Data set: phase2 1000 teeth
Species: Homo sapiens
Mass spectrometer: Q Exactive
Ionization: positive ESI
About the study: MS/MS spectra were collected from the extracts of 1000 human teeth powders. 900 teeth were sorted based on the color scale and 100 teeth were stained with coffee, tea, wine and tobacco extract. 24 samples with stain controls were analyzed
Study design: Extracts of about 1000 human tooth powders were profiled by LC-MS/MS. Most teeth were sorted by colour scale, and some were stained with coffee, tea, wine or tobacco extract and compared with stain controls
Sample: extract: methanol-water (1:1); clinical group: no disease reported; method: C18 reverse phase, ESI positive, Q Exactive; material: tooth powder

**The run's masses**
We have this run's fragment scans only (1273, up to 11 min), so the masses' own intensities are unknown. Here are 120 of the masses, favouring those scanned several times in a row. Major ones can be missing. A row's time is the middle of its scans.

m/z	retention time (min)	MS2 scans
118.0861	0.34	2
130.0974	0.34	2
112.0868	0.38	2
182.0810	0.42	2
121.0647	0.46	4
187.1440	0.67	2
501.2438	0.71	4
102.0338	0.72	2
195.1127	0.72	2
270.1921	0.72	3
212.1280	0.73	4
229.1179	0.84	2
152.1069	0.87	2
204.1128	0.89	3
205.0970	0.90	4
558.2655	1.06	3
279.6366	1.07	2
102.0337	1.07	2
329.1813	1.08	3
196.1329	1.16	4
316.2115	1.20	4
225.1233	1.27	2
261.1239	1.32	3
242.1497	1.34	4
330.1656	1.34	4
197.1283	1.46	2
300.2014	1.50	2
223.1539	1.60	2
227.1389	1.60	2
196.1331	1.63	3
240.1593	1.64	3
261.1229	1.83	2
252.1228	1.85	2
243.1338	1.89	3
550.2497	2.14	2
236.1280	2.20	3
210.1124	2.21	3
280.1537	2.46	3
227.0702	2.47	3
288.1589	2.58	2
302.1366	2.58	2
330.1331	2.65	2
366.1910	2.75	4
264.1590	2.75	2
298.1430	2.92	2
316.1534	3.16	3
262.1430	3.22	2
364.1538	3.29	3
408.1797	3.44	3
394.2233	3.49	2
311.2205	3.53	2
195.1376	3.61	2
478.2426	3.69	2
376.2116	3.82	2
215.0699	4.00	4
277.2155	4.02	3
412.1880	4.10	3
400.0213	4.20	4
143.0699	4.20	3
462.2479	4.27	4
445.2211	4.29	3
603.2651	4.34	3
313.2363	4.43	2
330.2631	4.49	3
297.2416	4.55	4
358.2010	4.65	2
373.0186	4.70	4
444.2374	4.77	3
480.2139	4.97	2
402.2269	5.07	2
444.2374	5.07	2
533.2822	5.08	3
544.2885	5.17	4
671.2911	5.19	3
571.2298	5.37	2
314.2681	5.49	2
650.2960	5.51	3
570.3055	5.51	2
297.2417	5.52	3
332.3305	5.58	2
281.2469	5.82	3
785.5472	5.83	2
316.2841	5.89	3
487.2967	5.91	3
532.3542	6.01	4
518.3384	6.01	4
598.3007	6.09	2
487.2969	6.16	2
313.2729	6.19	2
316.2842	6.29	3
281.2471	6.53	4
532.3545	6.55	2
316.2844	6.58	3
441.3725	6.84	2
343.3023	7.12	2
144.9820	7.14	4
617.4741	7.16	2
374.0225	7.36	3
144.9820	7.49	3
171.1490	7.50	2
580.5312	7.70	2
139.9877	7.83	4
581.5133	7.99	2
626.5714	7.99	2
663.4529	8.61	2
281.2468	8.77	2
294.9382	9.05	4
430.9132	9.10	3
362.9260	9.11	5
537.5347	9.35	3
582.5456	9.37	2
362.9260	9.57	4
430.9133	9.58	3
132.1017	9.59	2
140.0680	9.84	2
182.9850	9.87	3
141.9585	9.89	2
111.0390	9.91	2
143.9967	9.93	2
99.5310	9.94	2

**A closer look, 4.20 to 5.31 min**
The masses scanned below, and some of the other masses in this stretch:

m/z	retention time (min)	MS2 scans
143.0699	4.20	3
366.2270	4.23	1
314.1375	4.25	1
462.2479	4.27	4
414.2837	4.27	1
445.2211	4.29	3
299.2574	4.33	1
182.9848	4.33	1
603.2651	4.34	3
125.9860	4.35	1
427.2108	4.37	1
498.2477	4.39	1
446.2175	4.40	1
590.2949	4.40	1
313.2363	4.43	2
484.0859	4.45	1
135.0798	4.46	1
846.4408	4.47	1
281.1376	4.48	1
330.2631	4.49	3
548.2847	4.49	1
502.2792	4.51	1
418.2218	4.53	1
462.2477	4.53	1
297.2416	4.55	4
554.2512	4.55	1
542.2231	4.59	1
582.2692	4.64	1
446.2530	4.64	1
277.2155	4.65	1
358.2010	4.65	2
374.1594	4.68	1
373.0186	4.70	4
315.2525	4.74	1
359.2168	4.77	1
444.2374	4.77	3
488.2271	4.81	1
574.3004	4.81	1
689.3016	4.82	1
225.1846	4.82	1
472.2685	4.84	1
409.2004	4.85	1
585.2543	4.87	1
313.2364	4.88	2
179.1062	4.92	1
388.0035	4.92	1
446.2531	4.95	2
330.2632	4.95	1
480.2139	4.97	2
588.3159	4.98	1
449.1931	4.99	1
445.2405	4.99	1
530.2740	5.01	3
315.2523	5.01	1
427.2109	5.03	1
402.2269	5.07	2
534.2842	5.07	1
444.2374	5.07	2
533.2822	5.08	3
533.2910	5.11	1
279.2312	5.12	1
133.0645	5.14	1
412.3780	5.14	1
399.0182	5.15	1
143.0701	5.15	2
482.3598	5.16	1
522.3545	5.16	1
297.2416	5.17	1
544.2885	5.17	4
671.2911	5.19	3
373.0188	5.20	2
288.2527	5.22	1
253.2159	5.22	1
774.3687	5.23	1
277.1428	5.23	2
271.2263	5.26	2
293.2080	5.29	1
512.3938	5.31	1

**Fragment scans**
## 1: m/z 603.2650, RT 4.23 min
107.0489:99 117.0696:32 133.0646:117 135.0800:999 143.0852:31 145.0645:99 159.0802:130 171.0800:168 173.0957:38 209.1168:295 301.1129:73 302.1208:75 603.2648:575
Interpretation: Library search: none. Candidate ion formulas, none certain: C28H43O14+ 0.75. If right, neutral C28H42O14, [M+H]+. Assuming C28H43O14+: assigned ions: 301.1129 C10H21O10+, 209.1168 C12H17O3+, 171.0800 C12H11O+, 159.0802 C11H11O+, 145.0645 C10H9O+, 135.0800 C9H11O+, 133.0646 C9H9O+, 107.0489 C7H7O+.

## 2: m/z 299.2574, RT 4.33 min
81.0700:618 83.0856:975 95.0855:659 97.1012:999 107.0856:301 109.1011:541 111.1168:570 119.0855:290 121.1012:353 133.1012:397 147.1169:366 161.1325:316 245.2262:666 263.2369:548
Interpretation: Likely formula C18H34O3 ([M+H]+, ion C18H35O3+).
Chance of each structure for C18H34O3 [M+H]+: 31% FA 18:1+1O, CCCCCCCCC1OC1CCCCCCCC(=O)O; 5% 10-Oxooctadecanoic acid, CCCCCCCCC(=O)CCCCCCCCC(=O)O; 4% 12-Oxooctadecanoic acid, CCCCCCC(=O)CCCCCCCCCCC(=O)O; 60% not listed
Fragment ions: 263.2369: C18H31O+ (2 H2O lost); 245.2262: C18H29+ (3 H2O lost); 161.1325: C12H17+; 147.1169: C11H15+; 133.1012: C10H13+; 121.1012: C9H13+; 119.0855: C9H11+; 111.1168: C8H15+; 109.1011: C8H13+; 107.0856: C8H11+; 97.1012: C7H13+; 95.0855: C7H11+; 83.0856: C6H11+; 81.0700: C6H9+

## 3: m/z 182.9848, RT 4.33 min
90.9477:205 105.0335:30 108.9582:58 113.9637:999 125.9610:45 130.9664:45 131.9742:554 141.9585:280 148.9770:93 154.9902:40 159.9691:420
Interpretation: Likely inorganic or metal-containing ion.

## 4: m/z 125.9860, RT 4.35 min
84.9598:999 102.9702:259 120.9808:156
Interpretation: Likely calcium adduct ion: CaC3H4NO2+.

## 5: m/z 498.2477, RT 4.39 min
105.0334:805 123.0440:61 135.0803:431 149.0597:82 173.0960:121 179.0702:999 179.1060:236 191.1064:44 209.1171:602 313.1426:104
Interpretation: Likely formula C28H32O7 ([M+NH4]+, ion C28H36NO7+). Likely class: Benzene and substituted derivatives.
Chance of each structure for C28H32O7 [M+NH4]+: 22% CC(C)(c1ccc(OCC(O)CO)cc1)c1ccc(OCC(O)COC(=O)c2ccccc2)cc1 (in silico); 78% not listed
Fragment ions: 313.1426: C19H21O4+; 209.1171: C12H17O3+; 191.1064: C12H15O2+; 179.1060: C11H15O2+; 179.0702: C10H11O3+; 173.0960: C12H13O+; 149.0597: C9H9O2+; 135.0803: C9H11O+; 123.0440: C7H7O2+; 105.0334: C7H5O+

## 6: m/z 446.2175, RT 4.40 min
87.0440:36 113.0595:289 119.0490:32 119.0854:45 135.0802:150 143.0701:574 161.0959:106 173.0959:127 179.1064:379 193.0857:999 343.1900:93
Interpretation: Likely formula C24H28O7 ([M+NH4]+, ion C24H32NO7+). Likely class: Benzene and substituted derivatives. A better scan would help confirm this.
Chance of each structure for C24H28O7 [M+NH4]+: 11% C=C(C)C(=O)OCC(O)COc1ccc(C(C)(C)c2ccc(OCC(=O)O)cc2)cc1 (in silico); 89% not listed
Fragment ions: 343.1900: C21H27O4+; 193.0857: C11H13O3+; 179.1064: C11H15O2+; 173.0959: C12H13O+; 161.0959: C11H13O+; 143.0701: C7H11O3+; 135.0802: C9H11O+; 119.0854: C9H11+; 113.0595: C6H9O2+

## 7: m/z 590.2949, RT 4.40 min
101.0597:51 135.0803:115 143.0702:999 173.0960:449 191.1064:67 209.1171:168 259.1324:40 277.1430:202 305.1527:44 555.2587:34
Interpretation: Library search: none. Candidate ion formulas, none certain: C31H44NO10+ 0.80. If right, neutral C31H40O10, [M+NH4]+. Assuming C31H44NO10+: fragment formulas: 305.1527 C21H21O2+, 277.1430 C16H21O4+, 259.1324 C16H19O3+, 209.1171 C12H17O3+, 191.1064 C12H15O2+, 173.0960 C12H13O+, 143.0702 C7H11O3+, 135.0803 C9H11O+, 101.0597 C5H9O2+.

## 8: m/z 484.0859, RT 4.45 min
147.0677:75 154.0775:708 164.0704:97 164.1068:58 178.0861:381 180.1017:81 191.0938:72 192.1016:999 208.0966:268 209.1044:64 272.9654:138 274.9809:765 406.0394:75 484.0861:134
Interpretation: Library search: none. Candidate ion formulas, none certain: C23H18NO11+ 0.50.

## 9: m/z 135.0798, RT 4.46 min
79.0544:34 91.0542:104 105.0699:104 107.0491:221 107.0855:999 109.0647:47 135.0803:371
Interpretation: Likely formula C9H10O ([M+H]+, ion C9H11O+). Likely class: Benzene and substituted derivatives.
Chance of each structure for C9H10O [M+H]+: 15% 3,4-Dimethylbenzaldehyde, Cc1ccc(C=O)cc1C; 7% 2,4-Dimethylbenzaldehyde, Cc1ccc(C=O)c(C)c1; 4% 3,5-Dimethylbenzaldehyde, Cc1cc(C)cc(C=O)c1; 74% not listed
Fragment ions: 135.0803: precursor; 109.0647: C7H9O+ (C2H2 lost); 107.0855: C8H11+ (CO lost); 107.0491: C7H7O+ (C2H4 lost); 105.0699: C8H9+ (CH2O lost); 91.0542: C7H7+ (C2H4O lost)

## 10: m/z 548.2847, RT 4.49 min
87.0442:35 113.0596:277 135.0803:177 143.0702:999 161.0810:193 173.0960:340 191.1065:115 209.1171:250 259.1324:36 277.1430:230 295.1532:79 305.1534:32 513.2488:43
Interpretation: Level 3: related to the [M+NH4]+ ion of {(Propane-2,2-diyl)bis[(4,1-phenylene)oxy]-2-hydroxypropane-3,1-diyl} bis(2-methylprop-2-enoate), C=C(C)C(=O)OCC(O)COc1ccc(C(C)(C)c2ccc(OCC(O)COC(=O)C(=C)C)cc2)cc1, with +H2O (+18.0106 Da). Ion formula C29H42NO9+. The formula is firmer than the structure.
Fragment ions: 513.2488: C29H37O8+ (H2O + NH3 lost); 295.1532: C16H23O5+; 277.1430: C16H21O4+; 259.1324: C16H19O3+; 209.1171: C12H17O3+; 191.1065: C12H15O2+; 173.0960: C12H13O+; 161.0810: C7H13O4+; 143.0702: C7H11O3+; 135.0803: C9H11O+; 87.0442: C4H7O2+

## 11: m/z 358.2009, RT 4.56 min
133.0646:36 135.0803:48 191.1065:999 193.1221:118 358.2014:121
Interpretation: The ion is C21H28NO4+. Likely class: Benzene and substituted derivatives.
Fragment ions: 358.2014: precursor; 193.1221: C12H17O2+; 191.1065: C12H15O2+; 135.0803: C9H11O+

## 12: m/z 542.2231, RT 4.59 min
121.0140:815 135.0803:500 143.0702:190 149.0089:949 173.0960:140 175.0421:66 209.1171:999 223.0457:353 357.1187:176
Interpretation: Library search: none. Candidate ion formulas, none certain: C26H40NO7S2+ 0.40. Fragments with one fitting formula: 143.0702 C7H11O3+, 135.0803 C9H11O+.

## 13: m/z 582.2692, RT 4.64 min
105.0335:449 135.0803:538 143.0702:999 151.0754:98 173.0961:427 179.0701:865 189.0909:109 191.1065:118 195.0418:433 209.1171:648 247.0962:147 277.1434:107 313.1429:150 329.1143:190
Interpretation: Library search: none. Candidate ion formulas, none certain: C27H45NNaO9S+ 0.10. Fragments with one fitting formula: 143.0702 C7H11O3+, 135.0803 C9H11O+.

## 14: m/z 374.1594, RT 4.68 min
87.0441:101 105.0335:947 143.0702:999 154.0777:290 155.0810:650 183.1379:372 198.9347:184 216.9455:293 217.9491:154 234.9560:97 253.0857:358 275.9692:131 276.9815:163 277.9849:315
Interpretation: The ion is C20H24NO6+.
Fragment ions: 253.0857: C16H13O3+; 183.1379: C11H19O2+; 154.0777: C12H10+•; 143.0702: C7H11O3+; 105.0335: C7H5O+; 87.0441: C4H7O2+

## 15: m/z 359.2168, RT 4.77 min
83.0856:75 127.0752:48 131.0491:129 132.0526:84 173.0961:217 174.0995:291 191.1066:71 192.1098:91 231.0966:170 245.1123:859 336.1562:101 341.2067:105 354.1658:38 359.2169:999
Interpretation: Tentative composition C17H31N2O6+.
Fragment ions: 359.2169: precursor; 341.2067: C17H29N2O5+ (H2O lost); 245.1123: C10H17N2O5+; 231.0966: C9H15N2O5+; 191.1066: C12H15O2+; 173.0961: C12H13O+; 131.0491: C9H7O+; 127.0752: C7H11O2+; 83.0856: C6H11+

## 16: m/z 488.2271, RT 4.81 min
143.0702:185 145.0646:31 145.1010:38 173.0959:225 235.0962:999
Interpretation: Likely formula C26H30O8 ([M+NH4]+, ion C26H34NO8+). Likely class: Benzene and substituted derivatives.
Chance of each structure for C26H30O8 [M+NH4]+: 22% C=C(C)C(=O)OCC(O)COc1ccc(C(C)(C)c2ccc(OCC3COC(=O)O3)cc2)cc1 (in silico); 78% not listed
Fragment ions: 235.0962: C13H15O4+; 173.0959: C12H13O+; 143.0702: C7H11O3+

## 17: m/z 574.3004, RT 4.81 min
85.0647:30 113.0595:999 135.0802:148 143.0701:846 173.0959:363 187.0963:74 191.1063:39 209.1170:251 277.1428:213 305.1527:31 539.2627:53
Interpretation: Likely formula C31H40O9 ([M+NH4]+, ion C31H44NO9+). Likely class: Benzene and substituted derivatives.
Chance of each structure for C31H40O9 [M+NH4]+: 8% C=C(C)C(=O)OCC(O)COc1ccc(C(C)(C)c2ccc(OCC(O)COC(=O)CCCC(C)=O)cc2)cc1 (in silico); 6% C=C(C)C(=O)OCC(O)COc1ccc(C(C)(C)c2ccc(OCC(O)COC(=O)CCCCC=O)cc2)cc1; 86% not listed
Fragment ions: 539.2627: C31H39O8+ (H2O + NH3 lost); 277.1428: C16H21O4+; 209.1170: C12H17O3+; 187.0963: C9H15O4+; 173.0959: C12H13O+; 143.0701: C7H11O3+; 135.0802: C9H11O+; 113.0595: C6H9O2+

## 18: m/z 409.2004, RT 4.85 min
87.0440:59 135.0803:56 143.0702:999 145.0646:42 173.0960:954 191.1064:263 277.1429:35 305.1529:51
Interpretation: Tentative composition C25H29O5+.
Chance of each structure for C25H30O6 [M+H-H2O]+: 10% C=C(C)C(=O)OCC(O)COc1ccc(C(C)(C)c2ccc(OCC3CO3)cc2)cc1; 90% not listed
Fragment ions: 305.1529: C21H21O2+; 191.1064: C12H15O2+; 173.0960: C12H13O+; 145.0646: C10H9O+; 143.0702: C7H11O3+; 135.0803: C9H11O+; 87.0440: C4H7O2+

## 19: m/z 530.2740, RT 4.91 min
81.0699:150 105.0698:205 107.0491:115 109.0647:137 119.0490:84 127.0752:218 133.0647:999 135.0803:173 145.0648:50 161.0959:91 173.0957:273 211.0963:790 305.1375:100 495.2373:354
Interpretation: Likely formula C29H36O8 ([M+NH4]+, ion C29H40NO8+).
Fragment ions: 495.2373: C29H35O7+ (H2O + NH3 lost); 305.1375: C17H21O5+; 211.0963: C11H15O4+; 173.0957: C12H13O+; 161.0959: C11H13O+; 145.0648: C10H9O+; 135.0803: C9H11O+; 133.0647: C9H9O+; 127.0752: C7H11O2+; 119.0490: C8H7O+; 109.0647: C7H9O+; 107.0491: C7H7O+; 105.0698: C8H9+; 81.0699: C6H9+

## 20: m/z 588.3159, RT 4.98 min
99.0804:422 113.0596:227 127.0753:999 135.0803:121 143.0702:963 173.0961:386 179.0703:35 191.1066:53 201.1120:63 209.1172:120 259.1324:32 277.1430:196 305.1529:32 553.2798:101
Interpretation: Likely formula C32H42O9 ([M+NH4]+, ion C32H46NO9+). Likely class: Benzene and substituted derivatives.
Fragment ions: 553.2798: C32H41O8+ (H2O + NH3 lost); 277.1430: C16H21O4+; 209.1172: C12H17O3+; 201.1120: C10H17O4+; 191.1066: C12H15O2+; 173.0961: C12H13O+; 143.0702: C7H11O3+; 135.0803: C9H11O+; 127.0753: C7H11O2+; 113.0596: C6H9O2+; 99.0804: C6H11O+

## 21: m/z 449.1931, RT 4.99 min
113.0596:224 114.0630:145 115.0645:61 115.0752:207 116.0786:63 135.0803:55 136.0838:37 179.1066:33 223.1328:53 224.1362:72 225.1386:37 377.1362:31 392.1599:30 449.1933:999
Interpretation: Tentatively C=C(C)C(=O)OCC(O)COc1ccc(C(C)(C)c2ccc(OCC3CO3)cc2)cc1 (C25H30O6, [M+Na]+). Likely class: Benzene and substituted derivatives. Another ion of the same compound would help confirm this.
Fragment ions: 449.1933: precursor; 223.1328: C13H19O3+; 179.1066: C11H15O2+; 135.0803: C9H11O+; 115.0752: C6H11O2+; 113.0596: C6H9O2+

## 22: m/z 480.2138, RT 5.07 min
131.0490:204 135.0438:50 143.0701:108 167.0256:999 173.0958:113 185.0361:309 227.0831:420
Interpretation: Likely formula C25H31ClO6 ([M+NH4]+, ion C25H35ClNO6+). Likely class: Benzene and substituted derivatives.
Chance of each structure for C25H31ClO6 [M+NH4]+: 22% C=C(C)C(=O)OCC(O)COc1ccc(C(C)(C)c2ccc(OCC(O)CCl)cc2)cc1 (in silico); 78% not listed
Fragment ions: 227.0831: C12H16ClO2+; 185.0361: C9H10ClO2+; 173.0958: C12H13O+; 167.0256: C9H8ClO+; 143.0701: C7H11O3+; 135.0438: C8H7O2+; 131.0490: C9H7O+

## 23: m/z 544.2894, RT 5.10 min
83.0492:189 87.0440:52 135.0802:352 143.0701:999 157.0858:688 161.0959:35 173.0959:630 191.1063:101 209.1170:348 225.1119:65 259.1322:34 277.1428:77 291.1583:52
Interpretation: Likely formula C30H38O8 ([M+NH4]+, ion C30H42NO8+). Likely class: Benzene and substituted derivatives.
Chance of each structure for C30H38O8 [M+NH4]+: 13% C=C(C)C(=O)OCC(O)COc1ccc(C(C)(C)c2ccc(OCC(O)COC(=O)C(=C)CC)cc2)cc1 (in silico); 87% not listed
Fragment ions: 291.1583: C17H23O4+; 277.1428: C16H21O4+; 225.1119: C12H17O4+; 209.1170: C12H17O3+; 191.1063: C12H15O2+; 173.0959: C12H13O+; 157.0858: C8H13O3+; 143.0701: C7H11O3+; 135.0802: C9H11O+; 87.0440: C4H7O2+; 83.0492: C5H7O+

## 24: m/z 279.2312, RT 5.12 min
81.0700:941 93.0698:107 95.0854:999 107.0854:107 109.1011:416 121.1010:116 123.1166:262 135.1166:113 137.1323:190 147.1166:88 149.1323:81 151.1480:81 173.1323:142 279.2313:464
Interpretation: FA 18:3, C18H30O2, [M+H]+ (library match). Class: fatty acid.
Fragment ions: 279.2313: precursor; 151.1480: C11H19+; 149.1323: C11H17+; 147.1166: C11H15+; 137.1323: C10H17+; 135.1166: C10H15+; 123.1166: C9H15+; 121.1010: C9H13+; 109.1011: C8H13+; 107.0854: C8H11+; 95.0854: C7H11+; 93.0698: C7H9+; 81.0700: C6H9+

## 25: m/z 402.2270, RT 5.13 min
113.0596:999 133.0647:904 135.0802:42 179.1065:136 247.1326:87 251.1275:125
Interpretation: Likely formula C23H28O5 ([M+NH4]+, ion C23H32NO5+). Likely class: Benzene and substituted derivatives.
Fragment ions: 251.1275: C14H19O4+; 247.1326: C15H19O3+; 179.1065: C11H15O2+; 135.0802: C9H11O+; 133.0647: C9H9O+; 113.0596: C6H9O2+

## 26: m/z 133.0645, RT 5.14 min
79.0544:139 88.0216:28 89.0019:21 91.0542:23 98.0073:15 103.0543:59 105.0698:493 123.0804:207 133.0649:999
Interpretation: The ion is C9H9O+. Likely class: Benzene and substituted derivatives.
Fragment ions: 133.0649: precursor; 105.0698: C8H9+ (CO lost); 103.0543: C8H7+ (CH2O lost); 91.0542: C7H7+ (C2H2O lost); 79.0544: C6H7+ (C3H2O lost)

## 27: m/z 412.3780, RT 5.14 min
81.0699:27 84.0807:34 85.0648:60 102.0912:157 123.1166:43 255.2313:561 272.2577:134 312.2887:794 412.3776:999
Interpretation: Likely formula C25H49NO3 ([M+H]+, ion C25H50NO3+). Likely class: Fatty Acyls.
Chance of each structure for C25H49NO3 [M+H]+: 18% CCCCCCCCCCCCCC(=O)OCCN1C(C)(C)CC(O)CC1(C)C (in silico); 82% not listed
Fragment ions: 412.3776: precursor; 312.2887: C19H38NO2+; 272.2577: C16H34NO2+; 255.2313: C16H31O2+; 123.1166: C9H15+; 102.0912: C5H12NO+; 85.0648: C5H9O+; 84.0807: C5H10N+

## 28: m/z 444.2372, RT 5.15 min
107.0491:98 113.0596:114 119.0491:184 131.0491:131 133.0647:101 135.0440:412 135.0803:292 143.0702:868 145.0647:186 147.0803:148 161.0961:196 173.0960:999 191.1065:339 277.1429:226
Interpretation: Appears at about the same time as scan 21, and together they fit one molecule, C25H30O6, as [M+Na]+ there and [M+NH4]+ here. That would make the ion C25H34NO6+.
Chance of each structure for C25H30O6 [M+NH4]+: 49% C=C(C)C(=O)OCC(O)COc1ccc(C(C)(C)c2ccc(OCC3CO3)cc2)cc1; 51% not listed
Fragment ions: 277.1429: C16H21O4+; 191.1065: C12H15O2+; 173.0960: C12H13O+; 161.0961: C11H13O+; 147.0803: C10H11O+; 145.0647: C10H9O+; 143.0702: C7H11O3+; 135.0803: C9H11O+; 135.0440: C8H7O2+; 133.0647: C9H9O+; 131.0491: C9H7O+; 119.0491: C8H7O+; 113.0596: C6H9O2+; 107.0491: C7H7O+

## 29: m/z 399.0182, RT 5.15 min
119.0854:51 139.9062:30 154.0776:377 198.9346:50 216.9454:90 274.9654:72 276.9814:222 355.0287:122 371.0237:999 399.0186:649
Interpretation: The ion is best explained as C15H11O13+.
Fragment ions: 399.0186: precursor; 371.0237: C14H11O12+ (CO lost); 355.0287: C14H11O11+ (CO2 lost); 276.9814: C8H5O11+

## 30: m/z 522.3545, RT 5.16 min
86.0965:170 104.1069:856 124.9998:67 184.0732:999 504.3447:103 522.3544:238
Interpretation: lysophosphatidylcholine; LPC 18:1; C26H52NO7P; [M+H]+. Double-bond position and branching are not determined.
Fragment ions: 522.3544: precursor; 504.3447: C26H51NO6P+ (H2O lost); 184.0732: C5H15NO4P+; 124.9998: C2H6O4P+; 104.1069: C5H14NO+; 86.0965: C5H12N+

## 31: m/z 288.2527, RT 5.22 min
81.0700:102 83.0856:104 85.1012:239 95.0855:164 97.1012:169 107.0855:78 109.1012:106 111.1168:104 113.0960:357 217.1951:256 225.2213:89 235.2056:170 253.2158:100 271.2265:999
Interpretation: The ion is C16H34NO3+. Likely class: Fatty Acyls.
Fragment ions: 271.2265: C16H31O3+ (NH3 lost); 253.2158: C16H29O2+ (H2O + NH3 lost); 235.2056: C16H27O+ (2 H2O + NH3 lost); 225.2213: C15H29O+ (CH5NO2 lost); 217.1951: C16H25+; 113.0960: C7H13O+; 111.1168: C8H15+; 109.1012: C8H13+; 107.0855: C8H11+; 97.1012: C7H13+; 95.0855: C7H11+; 85.1012: C6H13+; 83.0856: C6H11+; 81.0700: C6H9+

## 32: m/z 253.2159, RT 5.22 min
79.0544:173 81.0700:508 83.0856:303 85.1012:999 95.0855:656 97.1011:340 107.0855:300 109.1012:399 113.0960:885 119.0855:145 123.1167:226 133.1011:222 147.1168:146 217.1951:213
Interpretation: The ion is C16H29O2+. Likely class: Fatty Acyls.
Fragment ions: 217.1951: C16H25+ (2 H2O lost); 133.1011: C10H13+; 123.1167: C9H15+; 119.0855: C9H11+; 113.0960: C7H13O+; 109.1012: C8H13+; 107.0855: C8H11+; 97.1011: C7H13+; 95.0855: C7H11+; 85.1012: C6H13+; 83.0856: C6H11+; 81.0700: C6H9+; 79.0544: C6H7+

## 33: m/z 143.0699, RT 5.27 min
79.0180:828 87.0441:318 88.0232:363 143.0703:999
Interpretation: The ion is C7H11O3+. Possibly formed in the source.
Fragment ions: 143.0703: precursor; 87.0441: C4H7O2+ (C3H4O lost); 79.0180: C5H3O+

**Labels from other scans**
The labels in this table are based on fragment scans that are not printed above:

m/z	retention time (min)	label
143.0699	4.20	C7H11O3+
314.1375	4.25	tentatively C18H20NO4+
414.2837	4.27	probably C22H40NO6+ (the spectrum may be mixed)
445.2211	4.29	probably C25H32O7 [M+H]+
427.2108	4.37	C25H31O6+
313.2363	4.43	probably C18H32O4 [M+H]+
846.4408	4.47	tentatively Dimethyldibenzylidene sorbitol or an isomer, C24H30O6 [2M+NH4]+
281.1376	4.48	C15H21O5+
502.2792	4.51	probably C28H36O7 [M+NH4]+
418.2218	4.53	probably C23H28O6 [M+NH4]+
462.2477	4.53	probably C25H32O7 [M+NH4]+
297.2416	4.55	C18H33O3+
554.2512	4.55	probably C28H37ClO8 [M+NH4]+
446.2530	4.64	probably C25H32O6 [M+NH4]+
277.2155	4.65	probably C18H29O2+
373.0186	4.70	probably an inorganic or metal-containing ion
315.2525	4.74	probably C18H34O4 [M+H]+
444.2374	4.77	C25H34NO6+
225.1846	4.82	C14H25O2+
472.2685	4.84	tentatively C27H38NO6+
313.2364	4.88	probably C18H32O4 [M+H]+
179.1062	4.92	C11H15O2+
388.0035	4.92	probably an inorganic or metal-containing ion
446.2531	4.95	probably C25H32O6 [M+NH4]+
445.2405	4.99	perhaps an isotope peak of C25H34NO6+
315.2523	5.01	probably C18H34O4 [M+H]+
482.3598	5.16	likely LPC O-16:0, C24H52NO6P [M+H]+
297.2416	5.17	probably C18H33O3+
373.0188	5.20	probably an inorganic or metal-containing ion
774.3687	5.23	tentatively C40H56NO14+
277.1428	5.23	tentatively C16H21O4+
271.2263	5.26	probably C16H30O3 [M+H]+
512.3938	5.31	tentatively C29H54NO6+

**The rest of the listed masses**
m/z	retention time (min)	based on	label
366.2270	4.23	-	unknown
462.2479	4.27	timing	probably [M+NH4]+ of the molecule that gives 445.2211 (C25H32O7)
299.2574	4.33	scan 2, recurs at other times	probably C18H34O3 [M+H]+ (perhaps background, or a peak's tail)
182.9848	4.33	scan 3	probably an inorganic or metal-containing ion
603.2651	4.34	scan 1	unknown
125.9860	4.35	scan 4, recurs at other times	probably a calcium adduct ion (perhaps background, or a peak's tail)
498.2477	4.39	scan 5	probably C28H32O7 [M+NH4]+
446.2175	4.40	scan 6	probably C24H28O7 [M+NH4]+
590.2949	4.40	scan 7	unknown
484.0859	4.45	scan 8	unknown
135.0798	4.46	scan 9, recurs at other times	probably C9H10O [M+H]+ (perhaps background, or a peak's tail)
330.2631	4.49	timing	probably [M+NH4]+ of the molecule that gives 313.2363 (C18H32O4)
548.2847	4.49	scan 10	C29H42NO9+
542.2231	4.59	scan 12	unknown
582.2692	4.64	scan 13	unknown
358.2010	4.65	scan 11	C21H28NO4+
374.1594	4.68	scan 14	C20H24NO6+
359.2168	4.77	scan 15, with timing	tentatively C17H31N2O6+, though it may just be [M+2Na-H]+ of the molecule that gives 315.2525 (C18H34O4)
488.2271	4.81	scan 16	probably C26H30O8 [M+NH4]+
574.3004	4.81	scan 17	probably C31H40O9 [M+NH4]+
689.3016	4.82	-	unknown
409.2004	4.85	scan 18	tentatively C25H29O5+
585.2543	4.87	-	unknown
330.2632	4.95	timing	probably [M+NH4]+ of the molecule that gives 313.2364 (C18H32O4)
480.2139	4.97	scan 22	probably C25H31ClO6 [M+NH4]+
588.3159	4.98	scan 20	probably C32H42O9 [M+NH4]+
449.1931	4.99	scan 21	tentatively C=C(C)C(=O)OCC(O)COc1ccc(C(C)(C)c2ccc(OCC3CO3)cc2)cc1, C25H30O6 [M+Na]+
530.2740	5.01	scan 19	probably C29H36O8 [M+NH4]+
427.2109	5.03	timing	probably [M+H]+ of the molecule that gives 449.1931 (C25H30O6)
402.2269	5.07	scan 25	probably C23H28O5 [M+NH4]+
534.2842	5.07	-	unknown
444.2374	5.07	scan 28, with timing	probably [M+NH4]+ of the molecule that gives 449.1931 (C25H30O6)
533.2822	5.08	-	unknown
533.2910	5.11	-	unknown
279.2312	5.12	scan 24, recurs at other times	putatively FA 18:3, C18H30O2 [M+H]+ (perhaps background, or a peak's tail)
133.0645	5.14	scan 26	C9H9O+
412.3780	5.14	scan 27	probably C25H49NO3 [M+H]+
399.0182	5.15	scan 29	C15H11O13+
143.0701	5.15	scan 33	C7H11O3+
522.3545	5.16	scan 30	LPC 18:1, C26H52NO7P [M+H]+
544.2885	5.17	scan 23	probably C30H38O8 [M+NH4]+
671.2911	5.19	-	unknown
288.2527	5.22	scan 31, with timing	probably [M+NH4]+ of the molecule that gives 271.2263 (C16H30O3)
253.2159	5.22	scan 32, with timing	probably [M+H-H2O]+ of the molecule that gives 271.2263 (C16H30O3)
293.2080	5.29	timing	probably [M+Na]+ of the molecule that gives 271.2263 (C16H30O3)

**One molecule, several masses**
- At 4.29 min, 2 masses probably come from one molecule, C25H32O7: 445.2211 [M+H]+ and 462.2479 [M+NH4]+.
- At 4.43 min, 2 masses probably come from one molecule, C18H32O4: 313.2363 [M+H]+ and 330.2631 [M+NH4]+.
- At 4.88 min, 2 masses probably come from one molecule, C18H32O4: 313.2364 [M+H]+ and 330.2632 [M+NH4]+.
- At 4.99 min, 3 masses probably come from one molecule, tentatively C=C(C)C(=O)OCC(O)COc1ccc(C(C)(C)c2ccc(OCC3CO3)cc2)cc1 (C25H30O6): 449.1931 [M+Na]+, 427.2109 [M+H]+ and 444.2374 [M+NH4]+.
- At 5.26 min, 4 masses probably come from one molecule, C16H30O3: 271.2263 [M+H]+, 293.2080 [M+Na]+, 288.2527 [M+NH4]+ and 253.2159 [M+H-H2O]+.